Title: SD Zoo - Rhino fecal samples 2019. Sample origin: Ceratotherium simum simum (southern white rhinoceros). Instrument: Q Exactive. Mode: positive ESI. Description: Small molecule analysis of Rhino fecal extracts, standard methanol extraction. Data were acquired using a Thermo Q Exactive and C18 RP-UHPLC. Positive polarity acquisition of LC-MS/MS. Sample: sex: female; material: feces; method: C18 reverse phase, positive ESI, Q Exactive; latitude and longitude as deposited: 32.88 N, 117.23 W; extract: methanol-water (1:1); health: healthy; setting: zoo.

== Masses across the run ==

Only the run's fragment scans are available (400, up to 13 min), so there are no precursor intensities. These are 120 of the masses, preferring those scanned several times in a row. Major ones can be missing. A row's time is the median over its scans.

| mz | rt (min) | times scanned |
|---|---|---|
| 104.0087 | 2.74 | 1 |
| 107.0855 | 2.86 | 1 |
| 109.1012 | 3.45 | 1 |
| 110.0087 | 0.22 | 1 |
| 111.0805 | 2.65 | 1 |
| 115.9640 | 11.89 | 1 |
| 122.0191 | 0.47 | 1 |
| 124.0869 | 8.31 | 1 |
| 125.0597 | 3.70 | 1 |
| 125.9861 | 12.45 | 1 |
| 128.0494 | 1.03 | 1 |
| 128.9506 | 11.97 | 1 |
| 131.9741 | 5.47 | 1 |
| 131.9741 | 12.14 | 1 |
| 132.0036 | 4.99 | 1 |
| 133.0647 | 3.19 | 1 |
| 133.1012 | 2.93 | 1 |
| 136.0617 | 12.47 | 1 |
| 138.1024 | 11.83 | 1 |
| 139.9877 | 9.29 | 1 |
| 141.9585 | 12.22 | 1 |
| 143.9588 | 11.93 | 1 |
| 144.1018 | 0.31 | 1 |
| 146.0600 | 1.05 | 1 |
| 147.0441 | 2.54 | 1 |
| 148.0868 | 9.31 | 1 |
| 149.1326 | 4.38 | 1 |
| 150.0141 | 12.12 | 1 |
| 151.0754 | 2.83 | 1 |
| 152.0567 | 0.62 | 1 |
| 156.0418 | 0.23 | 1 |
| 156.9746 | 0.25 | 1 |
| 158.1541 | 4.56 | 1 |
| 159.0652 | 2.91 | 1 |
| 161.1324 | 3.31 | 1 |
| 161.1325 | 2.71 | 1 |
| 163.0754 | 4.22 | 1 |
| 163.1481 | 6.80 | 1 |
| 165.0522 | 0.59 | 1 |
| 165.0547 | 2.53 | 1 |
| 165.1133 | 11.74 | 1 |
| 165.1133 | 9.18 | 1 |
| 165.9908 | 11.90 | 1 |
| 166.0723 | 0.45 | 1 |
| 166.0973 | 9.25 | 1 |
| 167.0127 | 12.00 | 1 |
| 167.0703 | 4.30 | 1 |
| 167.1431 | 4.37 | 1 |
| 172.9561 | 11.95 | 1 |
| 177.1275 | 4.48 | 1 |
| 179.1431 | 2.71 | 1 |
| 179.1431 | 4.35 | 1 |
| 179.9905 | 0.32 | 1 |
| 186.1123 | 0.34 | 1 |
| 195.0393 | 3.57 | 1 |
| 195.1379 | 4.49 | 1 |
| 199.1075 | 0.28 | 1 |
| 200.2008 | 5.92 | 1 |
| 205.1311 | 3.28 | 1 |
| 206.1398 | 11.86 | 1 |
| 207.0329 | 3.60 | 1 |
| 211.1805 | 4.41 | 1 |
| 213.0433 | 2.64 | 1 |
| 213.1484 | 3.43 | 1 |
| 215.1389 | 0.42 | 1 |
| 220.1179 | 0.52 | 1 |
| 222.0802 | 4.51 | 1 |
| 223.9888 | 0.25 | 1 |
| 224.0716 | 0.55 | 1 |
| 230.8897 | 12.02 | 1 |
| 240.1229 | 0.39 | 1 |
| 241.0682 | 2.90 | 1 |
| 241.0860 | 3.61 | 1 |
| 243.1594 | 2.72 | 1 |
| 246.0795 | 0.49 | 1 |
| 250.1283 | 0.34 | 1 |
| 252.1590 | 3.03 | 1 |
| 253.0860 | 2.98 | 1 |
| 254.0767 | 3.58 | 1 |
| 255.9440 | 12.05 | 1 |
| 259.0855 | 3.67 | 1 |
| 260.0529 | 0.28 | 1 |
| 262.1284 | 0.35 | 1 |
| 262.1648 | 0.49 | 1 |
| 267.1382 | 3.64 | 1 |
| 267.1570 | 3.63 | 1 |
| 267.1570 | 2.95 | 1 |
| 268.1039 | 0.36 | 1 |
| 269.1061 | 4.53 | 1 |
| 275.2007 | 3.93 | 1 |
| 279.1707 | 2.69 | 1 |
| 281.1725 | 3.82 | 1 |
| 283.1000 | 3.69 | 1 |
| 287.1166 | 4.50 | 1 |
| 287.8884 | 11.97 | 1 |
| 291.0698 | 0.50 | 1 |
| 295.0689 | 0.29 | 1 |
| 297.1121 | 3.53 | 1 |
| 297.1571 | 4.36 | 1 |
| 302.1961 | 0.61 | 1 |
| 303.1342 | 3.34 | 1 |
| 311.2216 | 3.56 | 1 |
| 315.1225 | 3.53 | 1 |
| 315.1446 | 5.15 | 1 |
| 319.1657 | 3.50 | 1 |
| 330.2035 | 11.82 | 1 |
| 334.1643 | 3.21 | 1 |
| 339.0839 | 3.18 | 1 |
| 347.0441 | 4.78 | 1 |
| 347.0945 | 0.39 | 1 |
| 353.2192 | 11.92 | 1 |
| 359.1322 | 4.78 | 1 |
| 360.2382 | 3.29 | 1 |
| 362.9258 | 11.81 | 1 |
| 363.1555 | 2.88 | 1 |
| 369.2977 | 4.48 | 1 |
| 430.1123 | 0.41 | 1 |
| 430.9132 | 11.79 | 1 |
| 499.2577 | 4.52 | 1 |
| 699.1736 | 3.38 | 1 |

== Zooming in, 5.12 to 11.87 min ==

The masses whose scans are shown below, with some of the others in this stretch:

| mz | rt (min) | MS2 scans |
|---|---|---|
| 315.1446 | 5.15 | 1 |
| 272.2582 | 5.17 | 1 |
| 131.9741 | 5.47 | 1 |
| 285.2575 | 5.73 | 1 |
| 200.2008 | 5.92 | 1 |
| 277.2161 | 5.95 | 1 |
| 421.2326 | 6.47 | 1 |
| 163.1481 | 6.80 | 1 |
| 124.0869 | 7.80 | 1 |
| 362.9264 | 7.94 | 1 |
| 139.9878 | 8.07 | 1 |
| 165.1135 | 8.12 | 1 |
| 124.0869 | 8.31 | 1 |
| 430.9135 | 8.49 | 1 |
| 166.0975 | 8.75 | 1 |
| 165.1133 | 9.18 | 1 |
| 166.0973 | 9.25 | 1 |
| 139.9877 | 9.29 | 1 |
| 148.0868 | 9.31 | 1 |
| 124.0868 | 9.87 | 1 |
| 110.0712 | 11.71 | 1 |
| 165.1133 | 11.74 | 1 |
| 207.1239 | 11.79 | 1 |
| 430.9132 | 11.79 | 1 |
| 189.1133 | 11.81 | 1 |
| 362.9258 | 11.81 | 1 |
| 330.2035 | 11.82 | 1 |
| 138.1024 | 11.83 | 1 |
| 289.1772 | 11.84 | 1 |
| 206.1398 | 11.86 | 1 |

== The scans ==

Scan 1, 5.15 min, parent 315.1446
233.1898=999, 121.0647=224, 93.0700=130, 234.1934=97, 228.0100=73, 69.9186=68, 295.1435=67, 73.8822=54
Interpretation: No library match. Formula: undetermined. Fragments with one fitting formula: 121.0647 C8H9O+, 93.0700 C7H9+.

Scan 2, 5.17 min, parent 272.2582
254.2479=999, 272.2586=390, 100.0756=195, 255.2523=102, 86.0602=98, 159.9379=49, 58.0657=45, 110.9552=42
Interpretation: Likely formula C16H33NO2 ([M+H]+, ion C16H34NO2+). Estimated probability 0.81.
Peak assignments: 58.0657 C3H8N+; 86.0602 C4H8NO+ (C12H26O lost); 100.0756 C5H10NO+ (C11H24O lost); 254.2479 C16H32NO+ (H2O lost); 272.2586 C16H34NO2+ (precursor)
Candidates for C16H33NO2 [M+H]+, with the chance of each: CCCCCCCCCCCCN1CCOC(O)C1 (in silico) 11%; something else 89%

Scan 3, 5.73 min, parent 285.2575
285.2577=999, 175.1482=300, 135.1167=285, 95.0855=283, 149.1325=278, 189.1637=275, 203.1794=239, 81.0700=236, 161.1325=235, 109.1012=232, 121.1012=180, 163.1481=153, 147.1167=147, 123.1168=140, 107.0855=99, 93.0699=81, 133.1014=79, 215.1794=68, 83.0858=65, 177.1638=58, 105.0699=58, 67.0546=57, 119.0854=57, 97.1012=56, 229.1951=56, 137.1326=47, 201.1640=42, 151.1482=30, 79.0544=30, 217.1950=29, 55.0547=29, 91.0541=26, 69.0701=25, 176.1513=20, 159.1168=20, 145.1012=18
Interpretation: Composition C21H33+; not identified further. Estimated probability 1.00. Likely class: Steroids and steroid derivatives.
Peak assignments: 55.0547 C4H7+; 67.0546 C5H7+; 69.0701 C5H9+; 79.0544 C6H7+; 81.0700 C6H9+; 83.0858 C6H11+; 91.0541 C7H7+ (C14H26 lost); 93.0699 C7H9+ (C14H24 lost); 95.0855 C7H11+ (C14H22 lost); 97.1012 C7H13+ (C14H20 lost); 105.0699 C8H9+ (C13H24 lost); 107.0855 C8H11+ (C13H22 lost); 109.1012 C8H13+ (C13H20 lost); 119.0854 C9H11+ (C12H22 lost); 121.1012 C9H13+ (C12H20 lost); 123.1168 C9H15+ (C12H18 lost); 133.1014 C10H13+ (C11H20 lost); 135.1167 C10H15+ (C11H18 lost); 137.1326 C10H17+ (C11H16 lost); 145.1012 C11H13+ (C10H20 lost); 147.1167 C11H15+ (C10H18 lost); 149.1325 C11H17+ (C10H16 lost); 151.1482 C11H19+ (C10H14 lost); 159.1168 C12H15+ (C9H18 lost); 161.1325 C12H17+ (C9H16 lost); 163.1481 C12H19+ (C9H14 lost); 175.1482 C13H19+ (C8H14 lost); 177.1638 C13H21+ (C8H12 lost); 189.1637 C14H21+ (C7H12 lost); 201.1640 C15H21+ (C6H12 lost); 203.1794 C15H23+ (C6H10 lost); 215.1794 C16H23+ (C5H10 lost); 217.1950 C16H25+ (C5H8 lost); 229.1951 C17H25+ (C4H8 lost); 285.2577 C21H33+ (precursor)
Candidates, with the chance of each: pregnanediol, CC(O)C1CCC2C3CCC4CC(O)CCC4(C)C3CCC12C as [M+H-2H2O]+ 41%; 5alpha-pregnene-3beta-ol, C=CC1CCC2C3CCC4CC(O)CCC4(C)C3CCC12C as [M+H-H2O]+ 4%; something else 55%

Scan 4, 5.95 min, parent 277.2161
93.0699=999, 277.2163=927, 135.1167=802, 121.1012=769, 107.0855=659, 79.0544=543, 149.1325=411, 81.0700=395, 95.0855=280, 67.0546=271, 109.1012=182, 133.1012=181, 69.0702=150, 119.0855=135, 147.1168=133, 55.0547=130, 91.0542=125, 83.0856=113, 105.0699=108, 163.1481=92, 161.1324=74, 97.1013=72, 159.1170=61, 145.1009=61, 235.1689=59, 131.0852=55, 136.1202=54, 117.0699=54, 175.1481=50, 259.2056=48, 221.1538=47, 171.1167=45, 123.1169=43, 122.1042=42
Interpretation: Composition C18H29O2+; not identified further. Estimated probability 1.00.
Peak assignments: 55.0547 C4H7+; 67.0546 C5H7+; 69.0702 C5H9+; 79.0544 C6H7+ (C12H22O2 lost); 81.0700 C6H9+ (C12H20O2 lost); 83.0856 C6H11+ (C12H18O2 lost); 91.0542 C7H7+ (C11H22O2 lost); 93.0699 C7H9+ (C11H20O2 lost); 95.0855 C7H11+ (C11H18O2 lost); 97.1013 C7H13+ (C11H16O2 lost); 105.0699 C8H9+ (C10H20O2 lost); 107.0855 C8H11+ (C10H18O2 lost); 109.1012 C8H13+ (C10H16O2 lost); 117.0699 C9H9+ (C9H20O2 lost); 119.0855 C9H11+ (C9H18O2 lost); 121.1012 C9H13+ (C9H16O2 lost); 123.1169 C9H15+ (C9H14O2 lost); 131.0852 C10H11+ (C8H18O2 lost); 133.1012 C10H13+ (C8H16O2 lost); 135.1167 C10H15+ (C8H14O2 lost); 145.1009 C11H13+ (C7H16O2 lost); 147.1168 C11H15+ (C7H14O2 lost); 149.1325 C11H17+ (C7H12O2 lost); 159.1170 C12H15+ (C6H14O2 lost); 161.1324 C12H17+ (C6H12O2 lost); 163.1481 C12H19+ (C6H10O2 lost); 175.1481 C13H19+ (C5H10O2 lost); 221.1538 C14H21O2+ (C4H8 lost); 235.1689 C15H23O2+ (C3H6 lost); 259.2056 C18H27O+ (H2O lost); 277.2163 C18H29O2+ (precursor)

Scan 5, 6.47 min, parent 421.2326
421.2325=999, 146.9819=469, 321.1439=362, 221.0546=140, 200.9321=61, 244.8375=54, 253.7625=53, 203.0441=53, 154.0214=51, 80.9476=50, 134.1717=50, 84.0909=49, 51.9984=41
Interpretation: Tri(butoxyethyl)phosphate, CCCCOCCOP(=O)(OCCOCCCC)OCCOCCCC or a close isomer (C18H39O7P, [M+Na]+). Estimated probability 0.92.
Peak assignments: 146.9819 C2H5NaO4P+; 203.0441 C6H13NaO4P+; 221.0546 C6H15NaO5P+; 321.1439 C12H27NaO6P+ (C6H12O lost); 421.2325 C18H39NaO7P+ (precursor)
Candidates for C18H39O7P [M+Na]+, with the chance of each: Tri(butoxyethyl)phosphate, CCCCOCCOP(=O)(OCCOCCCC)OCCOCCCC 48%; something else 52%

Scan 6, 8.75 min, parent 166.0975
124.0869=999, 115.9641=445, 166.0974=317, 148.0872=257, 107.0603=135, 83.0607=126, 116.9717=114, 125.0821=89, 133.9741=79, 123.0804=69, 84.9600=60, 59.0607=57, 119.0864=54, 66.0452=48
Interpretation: Likely formula C8H11N3O ([M+H]+, ion C8H12N3O+). Estimated probability 0.94.
Peak assignments: 59.0607 C2H7N2+ (C6H5NO lost); 83.0607 C4H7N2+ (C4H5NO lost); 107.0603 C6H7N2+ (C2H5NO lost); 124.0869 C6H10N3+ (C2H2O lost); 148.0872 C8H10N3+ (H2O lost); 166.0974 C8H12N3O+ (precursor)

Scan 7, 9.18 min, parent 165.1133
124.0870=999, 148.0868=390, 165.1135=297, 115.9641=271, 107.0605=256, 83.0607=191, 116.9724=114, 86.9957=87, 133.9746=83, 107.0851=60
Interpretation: Tentative composition C8H13N4+. Estimated probability 0.88.
Peak assignments: 83.0607 C4H7N2+ (C4H6N2 lost); 107.0605 C6H7N2+ (C2H6N2 lost); 124.0870 C6H10N3+ (C2H3N lost); 148.0868 C8H10N3+ (NH3 lost); 165.1135 C8H13N4+ (precursor)

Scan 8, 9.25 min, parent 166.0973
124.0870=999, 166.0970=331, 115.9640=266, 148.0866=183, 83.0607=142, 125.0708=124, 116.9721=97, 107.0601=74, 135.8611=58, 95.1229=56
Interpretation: Likely formula C8H11N3O ([M+H]+, ion C8H12N3O+). Estimated probability 0.93.
Peak assignments: 83.0607 C4H7N2+ (C4H5NO lost); 107.0601 C6H7N2+ (C2H5NO lost); 124.0870 C6H10N3+ (C2H2O lost); 125.0708 C6H9N2O+ (C2H3N lost); 148.0866 C8H10N3+ (H2O lost); 166.0970 C8H12N3O+ (precursor)

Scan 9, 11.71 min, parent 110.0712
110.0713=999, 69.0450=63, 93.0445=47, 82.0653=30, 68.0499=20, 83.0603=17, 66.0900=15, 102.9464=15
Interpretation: Composition C5H8N3+; not identified further. Estimated probability 1.00.
Peak assignments: 68.0499 C4H6N+ (CH2N2 lost); 69.0450 C3H5N2+ (C2H3N lost); 83.0603 C4H7N2+ (HCN lost); 93.0445 C5H5N2+ (NH3 lost); 110.0713 C5H8N3+ (precursor)

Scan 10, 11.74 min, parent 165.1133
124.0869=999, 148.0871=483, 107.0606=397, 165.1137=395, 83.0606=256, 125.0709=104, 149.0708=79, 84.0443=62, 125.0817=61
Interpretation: Composition C8H13N4+; not identified further. Estimated probability 1.00.
Peak assignments: 83.0606 C4H7N2+ (C4H6N2 lost); 107.0606 C6H7N2+ (C2H6N2 lost); 124.0869 C6H10N3+ (C2H3N lost); 125.0817 C5H9N4+ (C3H4 lost); 148.0871 C8H10N3+ (NH3 lost); 165.1137 C8H13N4+ (precursor)

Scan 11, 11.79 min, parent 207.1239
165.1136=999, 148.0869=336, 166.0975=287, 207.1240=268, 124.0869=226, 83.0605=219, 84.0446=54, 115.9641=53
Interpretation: Composition C10H15N4O+; not identified further. Estimated probability 1.00.
Peak assignments: 83.0605 C4H7N2+ (C6H8N2O lost); 84.0446 C4H6NO+ (C6H9N3 lost); 124.0869 C6H10N3+ (C4H5NO lost); 148.0869 C8H10N3+ (C2H5NO lost); 165.1136 C8H13N4+ (C2H2O lost); 166.0975 C8H12N3O+ (C2H3N lost); 207.1240 C10H15N4O+ (precursor)

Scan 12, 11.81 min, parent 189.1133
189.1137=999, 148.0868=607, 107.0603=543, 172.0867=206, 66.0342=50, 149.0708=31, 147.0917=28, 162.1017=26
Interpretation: Composition C10H13N4+; not identified further. Estimated probability 0.99.
Peak assignments: 66.0342 C4H4N+ (C6H9N3 lost); 107.0603 C6H7N2+ (C4H6N2 lost); 147.0917 C9H11N2+ (CH2N2 lost); 148.0868 C8H10N3+ (C2H3N lost); 162.1017 C9H12N3+ (HCN lost); 172.0867 C10H10N3+ (NH3 lost); 189.1137 C10H13N4+ (precursor)

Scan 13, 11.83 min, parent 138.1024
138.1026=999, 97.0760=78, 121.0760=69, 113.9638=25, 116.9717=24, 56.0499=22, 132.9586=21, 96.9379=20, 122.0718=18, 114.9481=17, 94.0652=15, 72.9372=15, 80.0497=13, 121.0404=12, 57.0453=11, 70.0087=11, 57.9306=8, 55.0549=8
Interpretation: Composition C7H12N3+; not identified further. Estimated probability 1.00.
Peak assignments: 55.0549 C4H7+ (C3H5N3 lost); 56.0499 C3H6N+ (C4H6N2 lost); 57.0453 C2H5N2+ (C5H7N lost); 80.0497 C5H6N+ (C2H6N2 lost); 94.0652 C6H8N+ (CH4N2 lost); 97.0760 C5H9N2+ (C2H3N lost); 121.0760 C7H9N2+ (NH3 lost); 122.0718 C6H8N3+ (CH4 lost); 138.1026 C7H12N3+ (precursor)

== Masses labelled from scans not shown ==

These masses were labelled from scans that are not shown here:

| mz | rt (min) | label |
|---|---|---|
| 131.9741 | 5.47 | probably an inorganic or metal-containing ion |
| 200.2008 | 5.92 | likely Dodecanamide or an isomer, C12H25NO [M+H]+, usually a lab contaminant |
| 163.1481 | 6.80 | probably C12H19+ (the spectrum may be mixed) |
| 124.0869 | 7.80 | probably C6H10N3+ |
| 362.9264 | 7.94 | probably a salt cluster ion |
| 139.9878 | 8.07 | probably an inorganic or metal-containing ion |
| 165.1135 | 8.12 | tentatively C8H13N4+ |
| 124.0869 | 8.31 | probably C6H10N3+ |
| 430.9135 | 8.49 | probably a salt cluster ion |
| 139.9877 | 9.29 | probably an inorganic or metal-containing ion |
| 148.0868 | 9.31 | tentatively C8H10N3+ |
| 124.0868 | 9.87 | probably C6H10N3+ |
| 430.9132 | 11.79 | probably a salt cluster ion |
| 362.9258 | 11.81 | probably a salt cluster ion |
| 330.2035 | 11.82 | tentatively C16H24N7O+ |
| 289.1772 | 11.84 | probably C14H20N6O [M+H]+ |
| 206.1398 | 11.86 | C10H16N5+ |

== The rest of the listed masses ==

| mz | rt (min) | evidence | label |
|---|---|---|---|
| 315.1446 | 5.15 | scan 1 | not assigned |
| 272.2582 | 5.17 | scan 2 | probably C16H33NO2 [M+H]+ |
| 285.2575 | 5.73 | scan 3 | C21H33+ |
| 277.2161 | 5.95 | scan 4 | C18H29O2+ |
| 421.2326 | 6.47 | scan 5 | Tri(butoxyethyl)phosphate or an isomer, C18H39O7P [M+Na]+, usually a lab contaminant |
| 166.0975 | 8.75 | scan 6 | probably C8H11N3O [M+H]+ |
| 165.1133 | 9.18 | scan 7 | tentatively C8H13N4+ |
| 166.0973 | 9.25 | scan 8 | probably C8H11N3O [M+H]+ |
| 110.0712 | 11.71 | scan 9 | C5H8N3+ |
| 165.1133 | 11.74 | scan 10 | C8H13N4+ |
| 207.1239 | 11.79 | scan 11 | C10H15N4O+ |
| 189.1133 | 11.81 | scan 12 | C10H13N4+ |
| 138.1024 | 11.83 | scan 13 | C7H12N3+ |